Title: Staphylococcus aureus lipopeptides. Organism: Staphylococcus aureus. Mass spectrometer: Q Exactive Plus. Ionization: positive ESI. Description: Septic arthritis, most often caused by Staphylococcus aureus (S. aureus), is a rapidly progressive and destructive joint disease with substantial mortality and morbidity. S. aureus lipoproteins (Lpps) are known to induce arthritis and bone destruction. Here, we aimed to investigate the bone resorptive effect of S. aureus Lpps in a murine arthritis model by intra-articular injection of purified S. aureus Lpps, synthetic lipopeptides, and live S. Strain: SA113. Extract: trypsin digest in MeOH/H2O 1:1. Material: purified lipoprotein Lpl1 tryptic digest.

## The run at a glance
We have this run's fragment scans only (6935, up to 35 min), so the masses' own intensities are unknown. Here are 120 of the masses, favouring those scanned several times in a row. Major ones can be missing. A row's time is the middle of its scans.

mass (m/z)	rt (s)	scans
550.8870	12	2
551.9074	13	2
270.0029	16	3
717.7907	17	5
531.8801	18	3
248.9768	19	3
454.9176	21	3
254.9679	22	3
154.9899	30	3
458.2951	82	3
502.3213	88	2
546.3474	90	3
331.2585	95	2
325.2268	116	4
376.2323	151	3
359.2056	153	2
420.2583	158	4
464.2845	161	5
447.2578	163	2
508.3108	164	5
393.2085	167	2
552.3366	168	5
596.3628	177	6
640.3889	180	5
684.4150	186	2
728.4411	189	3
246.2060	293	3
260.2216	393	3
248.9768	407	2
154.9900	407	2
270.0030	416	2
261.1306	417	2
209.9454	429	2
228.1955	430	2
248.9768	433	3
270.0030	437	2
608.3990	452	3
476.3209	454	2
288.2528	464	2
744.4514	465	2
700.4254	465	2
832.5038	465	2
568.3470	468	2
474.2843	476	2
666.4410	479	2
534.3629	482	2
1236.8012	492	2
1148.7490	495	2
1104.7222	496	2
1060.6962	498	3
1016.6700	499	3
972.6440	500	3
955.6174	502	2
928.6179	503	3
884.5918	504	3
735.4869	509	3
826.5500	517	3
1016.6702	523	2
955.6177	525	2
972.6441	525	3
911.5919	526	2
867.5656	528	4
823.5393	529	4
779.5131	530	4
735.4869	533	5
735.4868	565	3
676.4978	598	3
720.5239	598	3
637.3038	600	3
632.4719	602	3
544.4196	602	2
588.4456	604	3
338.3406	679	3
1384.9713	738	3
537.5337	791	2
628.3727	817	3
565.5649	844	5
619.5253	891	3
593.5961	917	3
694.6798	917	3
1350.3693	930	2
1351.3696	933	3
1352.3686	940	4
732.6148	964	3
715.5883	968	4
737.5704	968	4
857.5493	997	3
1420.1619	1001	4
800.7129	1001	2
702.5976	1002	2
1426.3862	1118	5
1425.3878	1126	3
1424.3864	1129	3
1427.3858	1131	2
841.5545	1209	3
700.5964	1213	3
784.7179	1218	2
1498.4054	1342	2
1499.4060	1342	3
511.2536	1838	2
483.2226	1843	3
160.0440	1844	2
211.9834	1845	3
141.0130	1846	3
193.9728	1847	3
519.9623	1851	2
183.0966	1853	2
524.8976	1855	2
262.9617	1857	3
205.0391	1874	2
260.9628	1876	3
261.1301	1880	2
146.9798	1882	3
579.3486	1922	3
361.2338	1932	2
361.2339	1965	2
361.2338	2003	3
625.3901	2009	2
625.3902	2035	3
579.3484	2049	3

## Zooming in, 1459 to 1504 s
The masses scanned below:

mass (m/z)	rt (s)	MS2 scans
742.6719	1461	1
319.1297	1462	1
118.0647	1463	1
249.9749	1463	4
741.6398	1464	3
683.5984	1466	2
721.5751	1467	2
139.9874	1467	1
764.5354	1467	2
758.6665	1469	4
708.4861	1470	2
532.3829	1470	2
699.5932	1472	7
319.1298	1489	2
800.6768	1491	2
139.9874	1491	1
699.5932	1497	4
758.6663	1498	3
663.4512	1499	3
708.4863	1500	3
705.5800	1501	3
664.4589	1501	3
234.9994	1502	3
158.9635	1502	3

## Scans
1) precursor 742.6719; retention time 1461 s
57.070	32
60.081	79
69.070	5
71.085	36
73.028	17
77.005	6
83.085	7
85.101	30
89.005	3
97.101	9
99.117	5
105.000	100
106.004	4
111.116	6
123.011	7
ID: Small ions: 111.116 C8H15+, 97.101 C7H13+, 85.101 C6H13+, 83.085 C6H11+, 73.028 C3H5O2+, 71.085 C5H11+, 69.070 C5H9+, 60.081 C3H10N+, 57.070 C4H9+. Candidate ion formulas, none certain: C45H92NO4S+, score 0.25. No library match.

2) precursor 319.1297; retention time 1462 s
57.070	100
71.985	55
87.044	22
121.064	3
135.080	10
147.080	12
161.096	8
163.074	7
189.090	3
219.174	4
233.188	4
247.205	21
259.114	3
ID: Small ions: 135.080 C9H11O+, 87.044 C4H7O2+, 57.070 C4H9+. Formula: undetermined. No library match.

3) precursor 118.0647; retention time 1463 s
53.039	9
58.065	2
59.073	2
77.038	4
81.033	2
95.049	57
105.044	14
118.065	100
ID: Ion formula probably C8H8N+.

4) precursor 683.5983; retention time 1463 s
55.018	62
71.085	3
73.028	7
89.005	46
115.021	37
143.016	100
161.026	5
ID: Small ions: 73.028 C3H5O2+, 55.018 C3H3O+. Candidate ion formulas, none certain: C42H83O4S+, score 0.10. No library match.

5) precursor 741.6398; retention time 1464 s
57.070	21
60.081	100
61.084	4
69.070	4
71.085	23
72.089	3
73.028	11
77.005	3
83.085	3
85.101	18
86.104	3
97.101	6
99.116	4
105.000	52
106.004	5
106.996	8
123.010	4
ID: Small ions: 97.101 C7H13+, 85.101 C6H13+, 73.028 C3H5O2+, 71.085 C5H11+, 60.081 C3H10N+, 57.070 C4H9+. Formula: undetermined. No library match.

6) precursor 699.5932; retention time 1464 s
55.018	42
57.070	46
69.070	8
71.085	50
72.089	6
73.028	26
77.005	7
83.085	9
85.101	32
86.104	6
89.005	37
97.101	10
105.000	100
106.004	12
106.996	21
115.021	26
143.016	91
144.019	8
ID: Ion formula probably C42H83O5S+. This scan alone may not settle the call.
Chance of each structure for C42H82O5S [M+H]+: octadecyl 3-(3-octadecoxy-3-oxopropyl)sulfinylpropanoate, CCCCCCCCCCCCCCCCCCOC(=O)CCS(=O)CCC(=O)OCCCCCCCCCCCCCCCCCC (17%); other (83%)
Peaks: 55.018 C3H3O+; 57.070 C4H9+; 69.070 C5H9+; 71.085 C5H11+; 73.028 C3H5O2+; 77.005 C2H5OS+; 83.085 C6H11+; 85.101 C6H13+; 89.005 C3H5OS+; 97.101 C7H13+; 105.000 C3H5O2S+; 115.021 C5H7OS+; 143.016 C6H7O2S+

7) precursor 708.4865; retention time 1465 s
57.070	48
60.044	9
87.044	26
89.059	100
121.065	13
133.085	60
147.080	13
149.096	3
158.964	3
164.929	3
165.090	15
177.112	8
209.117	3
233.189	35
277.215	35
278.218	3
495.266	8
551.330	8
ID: [M+NH4]+ of C36H66O12, probably Octoxynol-11, CC(C)(C)CC(C)(C)c1ccc(OCCOCCOCCOCCOCCOCCOCCOCCOCCOCCOCCO)cc1. Likely class: Benzene and substituted derivatives.
Chance of each structure for C36H66O12 [M+NH4]+: Octoxynol-11, CC(C)(C)CC(C)(C)c1ccc(OCCOCCOCCOCCOCCOCCOCCOCCOCCOCCOCCO)cc1 (75%); CCCCCCCCc1ccc(OCCOCCOCCOCCOCCOCCOCCOCCOCCOCCOCCO)cc1 (3%); other (22%)
Peaks: 57.070 C4H9+; 87.044 C4H7O2+; 89.059 C4H9O2+; 121.065 C8H9O+; 133.085 C6H13O3+; 147.080 C10H11O+; 165.090 C10H13O2+; 177.112 C8H17O4+; 233.189 C16H25O+; 277.215 C18H29O2+

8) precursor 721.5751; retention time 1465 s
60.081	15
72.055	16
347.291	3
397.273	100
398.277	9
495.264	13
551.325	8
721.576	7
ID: Ion formula probably C42H82NaO5S+. Another ion of the same compound would help confirm this.
Peaks: 397.273 C21H42NaO3S+; 721.576 C42H82NaO5S+ (precursor)

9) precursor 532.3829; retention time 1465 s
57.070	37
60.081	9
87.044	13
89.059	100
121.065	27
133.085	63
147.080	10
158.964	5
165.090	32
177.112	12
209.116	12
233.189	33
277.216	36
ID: [M+NH4]+ of C28H50O8, probably CC(C)(C)CC(C)(C)c1ccc(OCCOCCOCCOCCOCCOCCOCCO)cc1. Likely class: Benzene and substituted derivatives.
Chance of each structure for C28H50O8 [M+NH4]+: CC(C)(C)CC(C)(C)c1ccc(OCCOCCOCCOCCOCCOCCOCCO)cc1 (78%); other (22%)
Peaks: 57.070 C4H9+; 87.044 C4H7O2+; 121.065 C8H9O+; 147.080 C10H11O+; 165.090 C10H13O2+; 209.116 C12H17O3+; 233.189 C16H25O+; 277.216 C18H29O2+

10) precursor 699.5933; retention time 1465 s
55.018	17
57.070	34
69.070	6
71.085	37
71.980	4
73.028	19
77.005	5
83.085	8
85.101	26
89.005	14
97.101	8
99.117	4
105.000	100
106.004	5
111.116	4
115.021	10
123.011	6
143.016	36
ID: Ion formula probably C42H83O5S+. This scan alone may not settle the call.
Chance of each structure for C42H82O5S [M+H]+: octadecyl 3-(3-octadecoxy-3-oxopropyl)sulfinylpropanoate, CCCCCCCCCCCCCCCCCCOC(=O)CCS(=O)CCC(=O)OCCCCCCCCCCCCCCCCCC (17%); other (83%)
Peaks: 55.018 C3H3O+; 57.070 C4H9+; 69.070 C5H9+; 71.085 C5H11+; 73.028 C3H5O2+; 77.005 C2H5OS+; 83.085 C6H11+; 85.101 C6H13+; 89.005 C3H5OS+; 97.101 C7H13+; 99.117 C7H15+; 105.000 C3H5O2S+; 111.116 C8H15+; 115.021 C5H7OS+; 123.011 C3H7O3S+; 143.016 C6H7O2S+

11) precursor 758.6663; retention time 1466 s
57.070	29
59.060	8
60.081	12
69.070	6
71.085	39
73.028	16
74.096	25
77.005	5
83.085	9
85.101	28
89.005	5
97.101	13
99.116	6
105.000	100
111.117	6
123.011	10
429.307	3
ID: Candidate ion formulas, none certain: C45H92NO5S+, score 0.54. Under C45H92NO5S+: peaks explained: 123.011 C3H7O3S+, 111.117 C8H15+, 105.000 C3H5O2S+, 99.116 C7H15+, 97.101 C7H13+, 89.005 C3H5OS+, 85.101 C6H13+, 83.085 C6H11+, 77.005 C2H5OS+, 73.028 C3H5O2+, 71.085 C5H11+, 69.070 C5H9+, 57.070 C4H9+. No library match.

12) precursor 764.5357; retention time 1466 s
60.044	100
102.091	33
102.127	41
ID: Small ions: 102.127 C6H16N+, 102.091 C5H12NO+, 60.044 C2H6NO+. Formula: undetermined. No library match.

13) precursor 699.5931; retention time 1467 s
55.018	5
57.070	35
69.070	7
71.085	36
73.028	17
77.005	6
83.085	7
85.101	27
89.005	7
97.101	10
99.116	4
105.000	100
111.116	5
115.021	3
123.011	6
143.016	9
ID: Ion formula probably C42H83O5S+.
Peaks: 55.018 C3H3O+; 57.070 C4H9+; 69.070 C5H9+; 71.085 C5H11+; 73.028 C3H5O2+; 77.005 C2H5OS+; 83.085 C6H11+; 85.101 C6H13+; 89.005 C3H5OS+; 97.101 C7H13+; 105.000 C3H5O2S+; 111.116 C8H15+; 123.011 C3H7O3S+; 143.016 C6H7O2S+

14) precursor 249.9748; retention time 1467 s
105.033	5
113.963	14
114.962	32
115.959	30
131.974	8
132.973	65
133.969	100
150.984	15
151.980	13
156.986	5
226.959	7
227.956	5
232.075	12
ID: Likely inorganic or metal-containing ion.

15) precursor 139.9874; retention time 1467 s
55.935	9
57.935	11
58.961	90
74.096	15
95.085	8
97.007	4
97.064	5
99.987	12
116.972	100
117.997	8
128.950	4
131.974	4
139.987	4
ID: Likely inorganic or metal-containing ion.

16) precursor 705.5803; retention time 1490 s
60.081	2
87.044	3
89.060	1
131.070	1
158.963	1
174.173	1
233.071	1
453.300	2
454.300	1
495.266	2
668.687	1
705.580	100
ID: Small ions: 131.070 C6H11O3+, 89.060 C4H9O2+, 87.044 C4H7O2+, 60.081 C3H10N+. Formula: undetermined. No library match.

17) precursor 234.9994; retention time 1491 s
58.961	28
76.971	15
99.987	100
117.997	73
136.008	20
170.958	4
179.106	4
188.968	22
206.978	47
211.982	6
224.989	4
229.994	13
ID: Likely inorganic or metal-containing ion.

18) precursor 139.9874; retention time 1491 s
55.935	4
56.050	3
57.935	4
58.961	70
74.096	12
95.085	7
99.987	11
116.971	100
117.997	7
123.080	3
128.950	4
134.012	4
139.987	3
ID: Formula: undetermined. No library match.

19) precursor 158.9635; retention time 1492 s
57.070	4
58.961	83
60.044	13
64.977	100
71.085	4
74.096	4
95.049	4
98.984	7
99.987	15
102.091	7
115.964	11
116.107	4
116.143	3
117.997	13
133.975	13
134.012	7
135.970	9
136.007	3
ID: Formula: undetermined. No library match.

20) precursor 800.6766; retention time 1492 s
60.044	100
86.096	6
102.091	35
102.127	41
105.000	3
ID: Small ions: 102.127 C6H16N+, 102.091 C5H12NO+, 86.096 C5H12N+, 60.044 C2H6NO+. Formula: undetermined. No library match.

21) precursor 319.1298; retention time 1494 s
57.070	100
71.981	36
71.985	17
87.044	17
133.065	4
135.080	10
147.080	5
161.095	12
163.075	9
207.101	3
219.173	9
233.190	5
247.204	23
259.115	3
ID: Small ions: 135.080 C9H11O+, 87.044 C4H7O2+, 57.070 C4H9+. Formula: undetermined. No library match.

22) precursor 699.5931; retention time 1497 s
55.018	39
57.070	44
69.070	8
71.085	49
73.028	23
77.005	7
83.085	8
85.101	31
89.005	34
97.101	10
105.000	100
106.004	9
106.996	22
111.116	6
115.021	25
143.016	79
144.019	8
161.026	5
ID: Ion formula probably C42H83O5S+. This scan alone may not settle the call.
Chance of each structure for C42H82O5S [M+H]+: octadecyl 3-(3-octadecoxy-3-oxopropyl)sulfinylpropanoate, CCCCCCCCCCCCCCCCCCOC(=O)CCS(=O)CCC(=O)OCCCCCCCCCCCCCCCCCC (17%); other (83%)
Peaks: 55.018 C3H3O+; 57.070 C4H9+; 69.070 C5H9+; 71.085 C5H11+; 73.028 C3H5O2+; 77.005 C2H5OS+; 83.085 C6H11+; 85.101 C6H13+; 89.005 C3H5OS+; 97.101 C7H13+; 105.000 C3H5O2S+; 111.116 C8H15+; 115.021 C5H7OS+; 143.016 C6H7O2S+; 161.026 C6H9O3S+

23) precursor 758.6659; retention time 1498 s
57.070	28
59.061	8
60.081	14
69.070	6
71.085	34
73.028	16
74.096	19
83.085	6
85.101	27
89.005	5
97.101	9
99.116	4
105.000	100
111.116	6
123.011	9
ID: Small ions: 111.116 C8H15+, 97.101 C7H13+, 85.101 C6H13+, 83.085 C6H11+, 74.096 C4H12N+, 73.028 C3H5O2+, 71.085 C5H11+, 69.070 C5H9+, 60.081 C3H10N+, 59.061 C2H7N2+, 57.070 C4H9+. Formula: undetermined. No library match.

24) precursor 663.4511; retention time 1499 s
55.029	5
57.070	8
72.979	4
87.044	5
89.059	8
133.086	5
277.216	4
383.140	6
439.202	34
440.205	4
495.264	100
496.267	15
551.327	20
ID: [M+H]+ of C42H63O4P, probably Tris(2,4-di-tert-butylphenyl)phosphate, CC(C)(C)c1ccc(OP(=O)(Oc2ccc(C(C)(C)C)cc2C(C)(C)C)Oc2ccc(C(C)(C)C)cc2C(C)(C)C)c(C(C)(C)C)c1.
Chance of each structure for C42H63O4P [M+H]+: Tris(2,4-di-tert-butylphenyl)phosphate, CC(C)(C)c1ccc(OP(=O)(Oc2ccc(C(C)(C)C)cc2C(C)(C)C)Oc2ccc(C(C)(C)C)cc2C(C)(C)C)c(C(C)(C)C)c1 (80%); other (20%)
Peaks: 57.070 C4H9+; 383.140 C22H24O4P+; 439.202 C26H32O4P+; 495.264 C30H40O4P+; 551.327 C34H48O4P+

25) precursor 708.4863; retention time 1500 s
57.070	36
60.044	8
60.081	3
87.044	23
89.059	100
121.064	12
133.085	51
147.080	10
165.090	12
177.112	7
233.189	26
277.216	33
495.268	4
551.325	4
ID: [M+NH4]+ of C36H66O12, probably Octoxynol-11, CC(C)(C)CC(C)(C)c1ccc(OCCOCCOCCOCCOCCOCCOCCOCCOCCOCCOCCO)cc1. Likely class: Benzene and substituted derivatives.
Chance of each structure for C36H66O12 [M+NH4]+: Octoxynol-11, CC(C)(C)CC(C)(C)c1ccc(OCCOCCOCCOCCOCCOCCOCCOCCOCCOCCOCCO)cc1 (75%); CCCCCCCCc1ccc(OCCOCCOCCOCCOCCOCCOCCOCCOCCOCCOCCO)cc1 (3%); other (22%)
Peaks: 57.070 C4H9+; 87.044 C4H7O2+; 89.059 C4H9O2+; 121.064 C8H9O+; 133.085 C6H13O3+; 147.080 C10H11O+; 165.090 C10H13O2+; 177.112 C8H17O4+; 233.189 C16H25O+; 277.216 C18H29O2+

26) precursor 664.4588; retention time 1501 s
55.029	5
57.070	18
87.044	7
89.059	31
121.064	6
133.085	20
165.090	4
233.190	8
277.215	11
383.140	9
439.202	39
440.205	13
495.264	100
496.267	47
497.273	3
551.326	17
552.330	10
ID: Ion formula probably C34H66NO11+.
Peaks: 57.070 C4H9+; 87.044 C4H7O2+; 89.059 C4H9O2+; 121.064 C8H9O+; 133.085 C6H13O3+; 165.090 C10H13O2+; 233.190 C16H25O+; 277.215 C18H29O2+

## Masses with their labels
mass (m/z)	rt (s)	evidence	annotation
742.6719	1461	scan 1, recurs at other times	not assigned (perhaps background, or a peak's tail)
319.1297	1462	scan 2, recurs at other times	not assigned (perhaps background, or a peak's tail)
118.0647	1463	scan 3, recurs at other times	tentatively C8H8N+ (perhaps background, or a peak's tail)
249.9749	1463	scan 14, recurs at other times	probably an inorganic or metal-containing ion (perhaps background, or a peak's tail)
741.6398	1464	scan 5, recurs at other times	not assigned (perhaps background, or a peak's tail)
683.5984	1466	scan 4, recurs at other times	not assigned (perhaps background, or a peak's tail)
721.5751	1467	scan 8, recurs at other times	tentatively C42H82NaO5S+ (perhaps background, or a peak's tail)
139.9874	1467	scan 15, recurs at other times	probably an inorganic or metal-containing ion (perhaps background, or a peak's tail)
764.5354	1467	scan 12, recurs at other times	not assigned (perhaps background, or a peak's tail)
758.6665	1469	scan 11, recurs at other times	not assigned (perhaps background, or a peak's tail)
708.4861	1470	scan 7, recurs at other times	likely Octoxynol-11, C36H66O12 [M+NH4]+, usually a lab contaminant (perhaps background, or a peak's tail)
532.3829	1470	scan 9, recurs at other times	likely CC(C)(C)CC(C)(C)c1ccc(OCCOCCOCCOCCOCCOCCOCCO)cc1, C28H50O8 [M+NH4]+, usually a lab contaminant (perhaps background, or a peak's tail)
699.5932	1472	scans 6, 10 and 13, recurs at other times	tentatively C42H83O5S+ (perhaps background, or a peak's tail)
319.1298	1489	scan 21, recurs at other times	not assigned (perhaps background, or a peak's tail)
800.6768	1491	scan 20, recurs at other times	not assigned (perhaps background, or a peak's tail)
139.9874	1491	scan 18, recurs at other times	not assigned (perhaps background, or a peak's tail)
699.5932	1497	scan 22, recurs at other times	tentatively C42H83O5S+ (perhaps background, or a peak's tail)
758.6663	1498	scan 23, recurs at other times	not assigned (perhaps background, or a peak's tail)
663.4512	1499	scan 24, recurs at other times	likely Tris(2,4-di-tert-butylphenyl)phosphate, C42H63O4P [M+H]+, usually a lab contaminant (perhaps background, or a peak's tail)
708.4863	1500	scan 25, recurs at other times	likely Octoxynol-11, C36H66O12 [M+NH4]+, usually a lab contaminant (perhaps background, or a peak's tail)
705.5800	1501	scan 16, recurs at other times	not assigned (perhaps background, or a peak's tail)
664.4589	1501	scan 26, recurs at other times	tentatively C34H66NO11+ (perhaps background, or a peak's tail)
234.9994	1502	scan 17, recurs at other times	probably an inorganic or metal-containing ion (perhaps background, or a peak's tail)
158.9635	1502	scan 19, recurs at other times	not assigned (perhaps background, or a peak's tail)